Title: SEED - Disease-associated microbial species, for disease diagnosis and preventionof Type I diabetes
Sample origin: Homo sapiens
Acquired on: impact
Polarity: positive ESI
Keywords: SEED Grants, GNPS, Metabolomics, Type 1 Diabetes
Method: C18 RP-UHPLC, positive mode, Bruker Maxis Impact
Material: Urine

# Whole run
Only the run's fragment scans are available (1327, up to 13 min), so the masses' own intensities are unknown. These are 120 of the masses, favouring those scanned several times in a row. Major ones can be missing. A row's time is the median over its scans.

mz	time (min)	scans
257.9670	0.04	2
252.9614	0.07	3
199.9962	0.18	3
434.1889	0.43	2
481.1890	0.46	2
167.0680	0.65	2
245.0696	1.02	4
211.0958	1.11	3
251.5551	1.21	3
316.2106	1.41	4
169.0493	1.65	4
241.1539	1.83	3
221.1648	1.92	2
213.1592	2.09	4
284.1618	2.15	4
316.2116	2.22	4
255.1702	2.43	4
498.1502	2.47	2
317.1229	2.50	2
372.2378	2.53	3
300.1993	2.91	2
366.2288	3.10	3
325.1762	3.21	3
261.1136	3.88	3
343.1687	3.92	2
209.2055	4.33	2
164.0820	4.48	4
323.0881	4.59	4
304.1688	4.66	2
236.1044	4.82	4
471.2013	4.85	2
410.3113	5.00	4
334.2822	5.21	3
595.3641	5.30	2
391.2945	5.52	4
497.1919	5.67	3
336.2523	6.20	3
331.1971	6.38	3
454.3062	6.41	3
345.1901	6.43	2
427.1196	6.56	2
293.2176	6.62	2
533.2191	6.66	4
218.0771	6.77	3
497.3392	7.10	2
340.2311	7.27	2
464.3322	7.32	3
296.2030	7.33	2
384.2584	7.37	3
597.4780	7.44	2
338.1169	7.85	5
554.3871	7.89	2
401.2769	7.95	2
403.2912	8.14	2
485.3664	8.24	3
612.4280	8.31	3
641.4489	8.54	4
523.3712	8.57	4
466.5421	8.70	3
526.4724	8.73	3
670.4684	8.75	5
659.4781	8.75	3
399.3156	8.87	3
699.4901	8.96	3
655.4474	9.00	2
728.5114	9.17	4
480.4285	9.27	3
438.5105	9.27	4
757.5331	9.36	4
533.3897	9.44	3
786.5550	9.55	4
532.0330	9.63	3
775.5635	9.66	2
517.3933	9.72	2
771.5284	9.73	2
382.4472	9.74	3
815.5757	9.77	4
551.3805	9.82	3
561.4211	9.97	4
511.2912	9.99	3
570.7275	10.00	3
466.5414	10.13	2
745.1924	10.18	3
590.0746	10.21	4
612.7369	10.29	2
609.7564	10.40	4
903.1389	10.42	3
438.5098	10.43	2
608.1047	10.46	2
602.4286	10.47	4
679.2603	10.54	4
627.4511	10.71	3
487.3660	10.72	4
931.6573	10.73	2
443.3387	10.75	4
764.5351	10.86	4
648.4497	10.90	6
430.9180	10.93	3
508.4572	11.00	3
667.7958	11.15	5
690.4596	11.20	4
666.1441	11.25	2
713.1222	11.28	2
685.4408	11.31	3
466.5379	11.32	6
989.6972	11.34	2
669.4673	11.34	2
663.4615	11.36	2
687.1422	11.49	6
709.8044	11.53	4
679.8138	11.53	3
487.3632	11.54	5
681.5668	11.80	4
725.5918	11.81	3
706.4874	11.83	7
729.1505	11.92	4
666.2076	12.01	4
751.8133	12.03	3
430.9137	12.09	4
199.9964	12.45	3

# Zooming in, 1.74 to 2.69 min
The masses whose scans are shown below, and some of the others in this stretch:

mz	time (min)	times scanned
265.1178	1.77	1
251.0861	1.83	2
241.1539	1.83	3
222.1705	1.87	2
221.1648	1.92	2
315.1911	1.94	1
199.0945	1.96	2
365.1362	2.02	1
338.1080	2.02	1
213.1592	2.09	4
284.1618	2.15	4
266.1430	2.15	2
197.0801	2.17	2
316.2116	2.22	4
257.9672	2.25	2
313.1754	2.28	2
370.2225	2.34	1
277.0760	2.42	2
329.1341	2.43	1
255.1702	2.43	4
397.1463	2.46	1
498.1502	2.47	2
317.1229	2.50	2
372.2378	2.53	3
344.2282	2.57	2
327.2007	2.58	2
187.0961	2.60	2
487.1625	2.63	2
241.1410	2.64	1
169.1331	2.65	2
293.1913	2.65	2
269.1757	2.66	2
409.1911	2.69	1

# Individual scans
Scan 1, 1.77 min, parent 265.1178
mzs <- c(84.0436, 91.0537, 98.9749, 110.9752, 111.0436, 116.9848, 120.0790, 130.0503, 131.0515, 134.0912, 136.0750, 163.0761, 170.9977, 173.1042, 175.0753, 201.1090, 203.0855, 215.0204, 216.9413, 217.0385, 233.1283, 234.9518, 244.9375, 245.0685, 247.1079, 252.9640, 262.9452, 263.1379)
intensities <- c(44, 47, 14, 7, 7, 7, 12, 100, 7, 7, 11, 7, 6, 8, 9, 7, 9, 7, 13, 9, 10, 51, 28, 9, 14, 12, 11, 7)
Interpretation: [M+H]+ of C13H16N2O4; best candidate, uncertain: Phenylacetylglutamine, NC(=O)CCC(NC(=O)Cc1ccccc1)C(=O)O. Confidence 0.58. Class: Carboxylic acids and derivatives.
Possible structures for C13H16N2O4 [M+H]+ (probability):
Phenylacetylglutamine, NC(=O)CCC(NC(=O)Cc1ccccc1)C(=O)O: 0.58
other: 0.42
Peak formulas, by exact mass:
247.1079: C13H15N2O3+ (loss of H2O)
175.0753: C11H11O2+ (loss of C2H6N2O2)
163.0761: C10H11O2+
136.0750: C8H10NO+
130.0503: C5H8NO3+
111.0436: C6H7O2+
91.0537: C7H7+
84.0436: C4H6NO+

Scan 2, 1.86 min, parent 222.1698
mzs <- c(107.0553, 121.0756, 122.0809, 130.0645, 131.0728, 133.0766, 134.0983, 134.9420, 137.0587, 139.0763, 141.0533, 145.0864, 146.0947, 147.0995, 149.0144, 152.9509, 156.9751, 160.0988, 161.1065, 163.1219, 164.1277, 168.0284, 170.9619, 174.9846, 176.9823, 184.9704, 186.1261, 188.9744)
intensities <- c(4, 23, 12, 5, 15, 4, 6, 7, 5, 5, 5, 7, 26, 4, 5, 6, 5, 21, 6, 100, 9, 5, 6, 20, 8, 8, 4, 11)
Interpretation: Likely formula C11H19N5 ([M+H]+, ion C11H20N5+). This scan alone may not settle the call. Confidence 0.85.
Peak formulas, by exact mass:
163.1219: C10H15N2+ (loss of CH5N3)
161.1065: C10H13N2+ (loss of CH7N3)
134.0983: C9H12N+ (loss of C2H8N4)
121.0756: C7H9N2+

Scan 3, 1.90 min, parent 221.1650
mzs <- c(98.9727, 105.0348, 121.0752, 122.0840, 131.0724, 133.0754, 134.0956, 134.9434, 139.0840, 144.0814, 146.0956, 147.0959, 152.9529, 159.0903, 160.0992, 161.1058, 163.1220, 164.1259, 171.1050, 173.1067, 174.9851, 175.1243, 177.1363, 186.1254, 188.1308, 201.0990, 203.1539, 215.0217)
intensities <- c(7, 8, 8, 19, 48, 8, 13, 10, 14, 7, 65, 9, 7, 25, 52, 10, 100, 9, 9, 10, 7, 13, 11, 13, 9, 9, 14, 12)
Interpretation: Likely formula C13H20N2O ([M+H]+, ion C13H21N2O+). Confidence 0.79.
Peak formulas, by exact mass:
203.1539: C13H19N2+ (loss of H2O)
175.1243: C11H15N2+ (loss of C2H6O)
173.1067: C11H13N2+
163.1220: C10H15N2+ (loss of C3H6O)
161.1058: C10H13N2+ (loss of C3H8O)
159.0903: C10H11N2+
146.0956: C10H12N+ (loss of C3H9NO)
144.0814: C10H10N+
134.0956: C9H12N+ (loss of C4H9NO)
121.0752: C7H9N2+
105.0348: C7H5O+

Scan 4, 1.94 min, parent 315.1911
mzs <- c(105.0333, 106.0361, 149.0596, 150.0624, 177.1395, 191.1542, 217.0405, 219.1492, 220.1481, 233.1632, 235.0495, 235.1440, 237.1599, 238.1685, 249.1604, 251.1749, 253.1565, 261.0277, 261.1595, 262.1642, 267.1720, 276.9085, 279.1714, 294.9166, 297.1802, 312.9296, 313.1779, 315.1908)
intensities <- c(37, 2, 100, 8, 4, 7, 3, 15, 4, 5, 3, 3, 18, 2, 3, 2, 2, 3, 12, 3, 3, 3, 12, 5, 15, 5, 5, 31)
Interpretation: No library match. Formula: undetermined. Losses from the precursor: H2O to 297.1802, 2 H2O to 279.1714, 3 H2O to 261.1595.

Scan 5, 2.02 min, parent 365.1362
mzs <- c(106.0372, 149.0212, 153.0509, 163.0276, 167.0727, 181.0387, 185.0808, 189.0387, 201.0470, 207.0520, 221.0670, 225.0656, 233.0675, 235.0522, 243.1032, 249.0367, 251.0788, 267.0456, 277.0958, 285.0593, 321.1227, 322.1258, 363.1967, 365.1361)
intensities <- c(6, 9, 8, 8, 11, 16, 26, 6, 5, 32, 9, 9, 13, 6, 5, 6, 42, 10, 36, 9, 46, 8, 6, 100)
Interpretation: Reads as metal adduct ion. Confidence 0.57.

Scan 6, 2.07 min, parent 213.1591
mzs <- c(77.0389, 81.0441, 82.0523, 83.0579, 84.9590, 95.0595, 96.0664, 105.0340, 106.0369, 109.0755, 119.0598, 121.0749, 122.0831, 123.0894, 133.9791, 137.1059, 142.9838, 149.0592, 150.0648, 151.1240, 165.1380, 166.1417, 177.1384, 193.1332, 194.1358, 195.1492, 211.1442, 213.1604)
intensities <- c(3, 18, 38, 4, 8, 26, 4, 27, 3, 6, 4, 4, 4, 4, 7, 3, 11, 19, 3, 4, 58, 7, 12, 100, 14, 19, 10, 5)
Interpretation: Likely formula C11H20N2O2 ([M+H]+, ion C11H21N2O2+). Confidence 0.98.
Peak formulas, by exact mass:
213.1604: C11H21N2O2+ (precursor)
195.1492: C11H19N2O+ (loss of H2O)
177.1384: C11H17N2+ (loss of 2 H2O)
165.1380: C10H17N2+ (loss of CH4O2)
151.1240: C9H15N2+ (loss of C2H6O2)
109.0755: C6H9N2+
105.0340: C7H5O+
95.0595: C5H7N2+
81.0441: C4H5N2+

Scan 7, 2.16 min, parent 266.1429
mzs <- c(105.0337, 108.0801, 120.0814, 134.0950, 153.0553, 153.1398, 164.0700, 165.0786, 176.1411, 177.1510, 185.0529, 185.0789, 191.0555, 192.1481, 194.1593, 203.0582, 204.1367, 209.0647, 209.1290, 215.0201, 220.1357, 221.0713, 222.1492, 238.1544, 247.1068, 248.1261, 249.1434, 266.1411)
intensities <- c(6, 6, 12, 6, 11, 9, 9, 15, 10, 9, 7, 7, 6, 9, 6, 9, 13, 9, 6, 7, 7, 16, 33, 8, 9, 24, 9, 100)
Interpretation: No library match. Formula: undetermined. Losses from the precursor: CH2O2 to 220.1357. Small ions: 153.1398 C9H17N2+.

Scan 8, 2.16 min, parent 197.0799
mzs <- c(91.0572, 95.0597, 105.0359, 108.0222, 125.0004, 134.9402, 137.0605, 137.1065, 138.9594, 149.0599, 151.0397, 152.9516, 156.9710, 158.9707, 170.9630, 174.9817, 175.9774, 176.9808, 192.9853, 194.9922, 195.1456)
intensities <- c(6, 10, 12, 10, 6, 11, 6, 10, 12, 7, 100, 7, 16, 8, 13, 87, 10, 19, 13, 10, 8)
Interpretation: Tentative composition C10H13O4+. Much of the strong signal is not assigned to this ion.

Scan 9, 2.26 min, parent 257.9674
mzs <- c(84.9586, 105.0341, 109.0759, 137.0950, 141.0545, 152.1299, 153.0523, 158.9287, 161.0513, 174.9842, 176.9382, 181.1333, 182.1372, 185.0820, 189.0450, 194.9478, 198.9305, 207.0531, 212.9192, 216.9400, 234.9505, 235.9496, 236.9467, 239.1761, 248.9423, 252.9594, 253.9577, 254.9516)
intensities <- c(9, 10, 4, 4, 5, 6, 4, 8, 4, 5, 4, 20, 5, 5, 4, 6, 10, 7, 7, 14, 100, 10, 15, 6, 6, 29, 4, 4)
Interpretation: Reads as inorganic or metal-containing ion. Confidence 0.80.

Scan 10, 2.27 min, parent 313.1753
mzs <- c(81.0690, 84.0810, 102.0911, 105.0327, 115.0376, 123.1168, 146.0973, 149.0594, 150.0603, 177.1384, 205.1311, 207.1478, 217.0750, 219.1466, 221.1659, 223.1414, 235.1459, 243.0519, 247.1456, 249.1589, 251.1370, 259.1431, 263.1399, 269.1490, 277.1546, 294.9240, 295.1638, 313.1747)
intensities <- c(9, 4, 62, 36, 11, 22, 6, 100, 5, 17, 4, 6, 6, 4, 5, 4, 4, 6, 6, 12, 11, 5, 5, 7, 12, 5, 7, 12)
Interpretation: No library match. Ranked ion formulas (unconfirmed): C15H25N2O5+ 0.55. If right, neutral C15H24N2O5, [M+H]+. Assuming C15H25N2O5+: peaks explained: 295.1638 C15H23N2O4+, 277.1546 C15H21N2O3+, 269.1490 C13H21N2O4+, 263.1399 C14H19N2O3+, 259.1431 C15H19N2O2+, 251.1370 C13H19N2O3+, 249.1589 C14H21N2O2+, 247.1456 C14H19N2O2+, 221.1659 C13H21N2O+, 207.1478 C12H19N2O+, 177.1384 C11H17N2+, 149.0594 C9H9O2+, 146.0973 C10H12N+, 123.1168 C9H15+, 115.0376 C5H7O3+, 105.0327 C7H5O+, 102.0911 C5H12NO+, 84.0810 C5H10N+, 81.0690 C6H9+. Losses from the precursor: 2 H2O to 277.1546, CH2O2 + H2O to 249.1589.

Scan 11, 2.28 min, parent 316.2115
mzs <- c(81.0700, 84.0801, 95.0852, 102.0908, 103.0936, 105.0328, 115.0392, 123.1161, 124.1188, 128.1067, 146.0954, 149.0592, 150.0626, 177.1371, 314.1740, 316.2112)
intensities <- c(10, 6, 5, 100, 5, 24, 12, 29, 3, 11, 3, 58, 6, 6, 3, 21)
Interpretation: Likely formula C16H29NO5 ([M+H]+, ion C16H30NO5+). Confidence 0.89. Class: Fatty Acyls.
Possible structures for C16H29NO5 [M+H]+ (probability):
COC(=O)CCC(=O)OCCN1C(C)(C)CC(O)CC1(C)C: 0.21
COC(=O)CCC(=O)OC1CC(C)(C)N(CCO)C(C)(C)C1 (in silico): 0.06
other: 0.73
Peak formulas, by exact mass:
316.2112: C16H30NO5+ (precursor)
149.0592: C9H9O2+
128.1067: C7H14NO+
123.1161: C9H15+
115.0392: C5H7O3+
105.0328: C7H5O+
102.0908: C5H12NO+
95.0852: C7H11+
84.0801: C5H10N+
81.0700: C6H9+

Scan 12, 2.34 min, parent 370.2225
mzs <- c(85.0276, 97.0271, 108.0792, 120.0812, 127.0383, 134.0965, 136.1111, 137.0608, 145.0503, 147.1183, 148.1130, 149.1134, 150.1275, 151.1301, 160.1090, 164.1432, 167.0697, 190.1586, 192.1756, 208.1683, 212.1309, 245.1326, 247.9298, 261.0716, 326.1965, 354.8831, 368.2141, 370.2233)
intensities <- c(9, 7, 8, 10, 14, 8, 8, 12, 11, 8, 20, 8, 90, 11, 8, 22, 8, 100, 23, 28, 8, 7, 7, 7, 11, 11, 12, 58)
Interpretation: Tentative composition C19H32NO6+. Confidence 0.59.
Peak formulas, by exact mass:
370.2233: C19H32NO6+ (precursor)
326.1965: C17H28NO5+ (loss of C2H4O)
208.1683: C13H22NO+
192.1756: C13H22N+
190.1586: C13H20N+
167.0697: C9H11O3+
164.1432: C11H18N+
150.1275: C10H16N+
148.1130: C10H14N+
147.1183: C11H15+
145.0503: C6H9O4+
137.0608: C8H9O2+
136.1111: C9H14N+
134.0965: C9H12N+
127.0383: C6H7O3+
120.0812: C8H10N+
108.0792: C7H10N+
97.0271: C5H5O2+
85.0276: C4H5O2+

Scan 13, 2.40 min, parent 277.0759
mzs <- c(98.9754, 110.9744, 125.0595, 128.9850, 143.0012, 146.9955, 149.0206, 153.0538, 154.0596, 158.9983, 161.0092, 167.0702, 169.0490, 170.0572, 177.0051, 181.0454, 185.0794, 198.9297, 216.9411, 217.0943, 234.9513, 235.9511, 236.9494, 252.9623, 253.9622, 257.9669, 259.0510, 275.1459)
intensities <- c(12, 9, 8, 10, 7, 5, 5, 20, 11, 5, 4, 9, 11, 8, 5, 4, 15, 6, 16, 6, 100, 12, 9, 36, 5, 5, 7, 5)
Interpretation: Composition C12H13N4O2S+; not identified further. This scan alone may not settle the call. Much of the strong signal is not assigned to this ion.

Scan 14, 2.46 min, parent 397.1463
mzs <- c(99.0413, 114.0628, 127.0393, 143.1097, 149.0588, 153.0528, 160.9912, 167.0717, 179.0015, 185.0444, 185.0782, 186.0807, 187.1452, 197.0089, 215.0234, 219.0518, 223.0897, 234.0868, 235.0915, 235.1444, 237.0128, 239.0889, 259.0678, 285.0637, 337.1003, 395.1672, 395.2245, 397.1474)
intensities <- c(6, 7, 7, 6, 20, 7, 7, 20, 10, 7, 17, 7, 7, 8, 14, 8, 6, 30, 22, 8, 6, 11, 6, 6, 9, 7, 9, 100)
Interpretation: Likely formula C17H26O9 ([M+Na]+, ion C17H26NaO9+). This scan alone may not settle the call. Confidence 0.92.
Possible structures for C17H26O9 [M+Na]+ (probability):
Dihydrosyringin, COc1cc(CCCO)cc(OC)c1OC1OC(CO)C(O)C(O)C1O: 0.17
other: 0.83
Peak formulas, by exact mass:
397.1474: C17H26NaO9+ (precursor)
285.0637: C12H13O8+
219.0518: C8H11O7+
197.0089: C8H5O6+
185.0782: C7H14NaO4+
167.0717: C9H11O3+
153.0528: C6H10NaO3+
127.0393: C6H7O3+
99.0413: C3H8NaO2+

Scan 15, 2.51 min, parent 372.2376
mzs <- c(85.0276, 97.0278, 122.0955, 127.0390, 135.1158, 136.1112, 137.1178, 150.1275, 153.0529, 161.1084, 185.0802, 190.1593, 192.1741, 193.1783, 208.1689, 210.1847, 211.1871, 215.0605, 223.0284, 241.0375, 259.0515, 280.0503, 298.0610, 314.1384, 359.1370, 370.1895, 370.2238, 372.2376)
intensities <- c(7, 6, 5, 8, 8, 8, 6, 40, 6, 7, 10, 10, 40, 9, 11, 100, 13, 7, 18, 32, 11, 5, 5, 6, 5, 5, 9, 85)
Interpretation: Likely formula C19H33NO6 ([M+H]+, ion C19H34NO6+). Confidence 0.90.
Peak formulas, by exact mass:
372.2376: C19H34NO6+ (precursor)
210.1847: C13H24NO+
208.1689: C13H22NO+
192.1741: C13H22N+
190.1593: C13H20N+
185.0802: C9H13O4+
153.0529: C8H9O3+
150.1275: C10H16N+
136.1112: C9H14N+
135.1158: C10H15+
127.0390: C6H7O3+
122.0955: C8H12N+
97.0278: C5H5O2+
85.0276: C4H5O2+

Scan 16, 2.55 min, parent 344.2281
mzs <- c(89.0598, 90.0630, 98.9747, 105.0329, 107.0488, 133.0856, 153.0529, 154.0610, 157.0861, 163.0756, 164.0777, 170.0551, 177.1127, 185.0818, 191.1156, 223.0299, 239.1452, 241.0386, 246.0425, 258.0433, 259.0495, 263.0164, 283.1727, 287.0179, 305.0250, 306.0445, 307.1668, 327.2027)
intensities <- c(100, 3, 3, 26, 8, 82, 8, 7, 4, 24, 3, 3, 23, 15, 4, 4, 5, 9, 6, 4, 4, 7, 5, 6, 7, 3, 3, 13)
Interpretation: [M+NH4]+ of C14H30O8, probably heptaethylene glycol, OCCOCCOCCOCCOCCOCCOCCO. Confidence 0.71.
Possible structures for C14H30O8 [M+NH4]+ (probability):
heptaethylene glycol, OCCOCCOCCOCCOCCOCCOCCO: 0.71
other: 0.29
Peak formulas, by exact mass:
327.2027: C14H31O8+ (loss of NH3)
283.1727: C12H27O7+ from *OCCOCCOCCOCCOCCOCCO
185.0818: C9H13O4+
177.1127: C8H17O4+ from *CCOCCOCCOCCO
163.0756: C10H11O2+
157.0861: C8H13O3+
153.0529: C8H9O3+
133.0856: C6H13O3+ from *CCOCCOCCO
107.0488: C7H7O+
105.0329: C7H5O+
89.0598: C4H9O2+ from *CCOCCO

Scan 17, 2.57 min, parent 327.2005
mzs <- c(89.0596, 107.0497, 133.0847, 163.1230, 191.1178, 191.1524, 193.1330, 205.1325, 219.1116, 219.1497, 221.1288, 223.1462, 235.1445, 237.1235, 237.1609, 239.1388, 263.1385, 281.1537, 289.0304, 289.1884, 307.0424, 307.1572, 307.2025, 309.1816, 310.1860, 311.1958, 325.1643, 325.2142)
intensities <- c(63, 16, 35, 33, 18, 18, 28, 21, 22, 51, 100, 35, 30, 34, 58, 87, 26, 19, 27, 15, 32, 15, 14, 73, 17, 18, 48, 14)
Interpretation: Comes out with scan 16, and the two masses fit one molecule, C14H30O8, as [M+NH4]+ there and [M+H]+ here. Without that clue: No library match. Formula: undetermined. Small ions: 89.0596 C4H9O2+. Often a marker: 89.0596 (polyethylene glycol unit); isomers are possible.

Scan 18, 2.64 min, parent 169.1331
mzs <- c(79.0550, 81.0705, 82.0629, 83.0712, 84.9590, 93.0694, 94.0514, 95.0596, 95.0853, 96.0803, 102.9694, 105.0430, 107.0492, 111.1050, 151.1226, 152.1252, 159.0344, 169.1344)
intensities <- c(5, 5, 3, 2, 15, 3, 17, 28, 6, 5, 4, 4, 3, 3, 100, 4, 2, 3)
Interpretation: Composition C9H17N2O+; not identified further. Confidence 0.99.
Peak formulas, by exact mass:
169.1344: C9H17N2O+ (precursor)
151.1226: C9H15N2+ (loss of H2O)
96.0803: C6H10N+ (loss of C3H7NO)
95.0853: C7H11+ (loss of C2H6N2O)
95.0596: C5H7N2+ (loss of C4H10O)
81.0705: C6H9+ (loss of C3H8N2O)
79.0550: C6H7+ (loss of C3H10N2O)

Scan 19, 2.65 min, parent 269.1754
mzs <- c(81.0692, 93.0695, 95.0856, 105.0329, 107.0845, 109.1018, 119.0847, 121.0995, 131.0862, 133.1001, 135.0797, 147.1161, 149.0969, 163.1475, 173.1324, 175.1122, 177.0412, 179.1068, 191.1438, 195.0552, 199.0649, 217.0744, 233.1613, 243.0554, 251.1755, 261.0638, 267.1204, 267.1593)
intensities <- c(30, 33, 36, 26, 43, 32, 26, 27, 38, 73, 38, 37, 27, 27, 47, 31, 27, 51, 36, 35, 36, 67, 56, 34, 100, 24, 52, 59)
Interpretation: Composition C15H25O4+; not identified further. This scan alone may not settle the call. Confidence 0.97.
Possible structures for C15H24O4 [M+H]+ (probability):
CC1CCC2C(C)COC3OC4(C)CCC1C32OO4: 0.07
Deoxydihydro-artemisinin, CC1CCC2C(C)C(O)OC3OC4(C)CCC1C32O4: 0.05
CC1CCC2C(C)(C)OC3OC4(C)CCC1C32OO4: 0.03
other: 0.85
Peak formulas, by exact mass:
191.1438: C13H19O+ (loss of C2H6O3)
179.1068: C11H15O2+ (loss of C4H10O2)
175.1122: C12H15O+
173.1324: C13H17+
163.1475: C12H19+
149.0969: C10H13O+
147.1161: C11H15+
135.0797: C9H11O+
133.1001: C10H13+
131.0862: C10H11+
121.0995: C9H13+
119.0847: C9H11+
109.1018: C8H13+
107.0845: C8H11+
105.0329: C7H5O+
95.0856: C7H11+
93.0695: C7H9+
81.0692: C6H9+

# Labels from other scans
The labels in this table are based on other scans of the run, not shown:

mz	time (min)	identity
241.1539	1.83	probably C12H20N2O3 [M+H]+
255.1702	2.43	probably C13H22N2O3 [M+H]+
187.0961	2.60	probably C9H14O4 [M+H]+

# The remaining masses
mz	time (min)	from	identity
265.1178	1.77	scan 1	tentatively Phenylacetylglutamine, C13H16N2O4 [M+H]+
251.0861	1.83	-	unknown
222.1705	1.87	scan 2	probably C11H19N5 [M+H]+
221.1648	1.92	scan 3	probably C13H20N2O [M+H]+
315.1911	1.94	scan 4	unknown
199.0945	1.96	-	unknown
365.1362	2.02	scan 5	probably a metal adduct ion
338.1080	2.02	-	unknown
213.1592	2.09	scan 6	probably C11H20N2O2 [M+H]+
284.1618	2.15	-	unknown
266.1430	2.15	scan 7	unknown
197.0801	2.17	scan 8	tentatively C10H13O4+ (the spectrum may be mixed)
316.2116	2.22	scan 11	probably C16H29NO5 [M+H]+
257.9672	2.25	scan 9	probably an inorganic or metal-containing ion
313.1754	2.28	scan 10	unknown
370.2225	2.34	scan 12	tentatively C19H32NO6+
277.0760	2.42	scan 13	probably C12H13N4O2S+ (the spectrum may be mixed)
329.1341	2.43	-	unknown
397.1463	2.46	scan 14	probably C17H26O9 [M+Na]+
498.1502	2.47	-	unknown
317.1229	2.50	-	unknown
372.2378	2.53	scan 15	probably C19H33NO6 [M+H]+
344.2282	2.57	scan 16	likely heptaethylene glycol, C14H30O8 [M+NH4]+, usually a lab contaminant
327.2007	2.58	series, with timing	probably [M+H]+ of the molecule that gives 344.2282 (likely heptaethylene glycol), usually a lab contaminant
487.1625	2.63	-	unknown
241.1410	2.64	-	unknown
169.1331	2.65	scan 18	C9H17N2O+
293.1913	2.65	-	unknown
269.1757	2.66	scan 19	probably C15H25O4+
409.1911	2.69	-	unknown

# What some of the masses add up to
- At 2.57 min, 2 masses probably come from one molecule, likely heptaethylene glycol (C14H30O8), usually a lab contaminant: 344.2282 [M+NH4]+ and 327.2007 [M+H]+.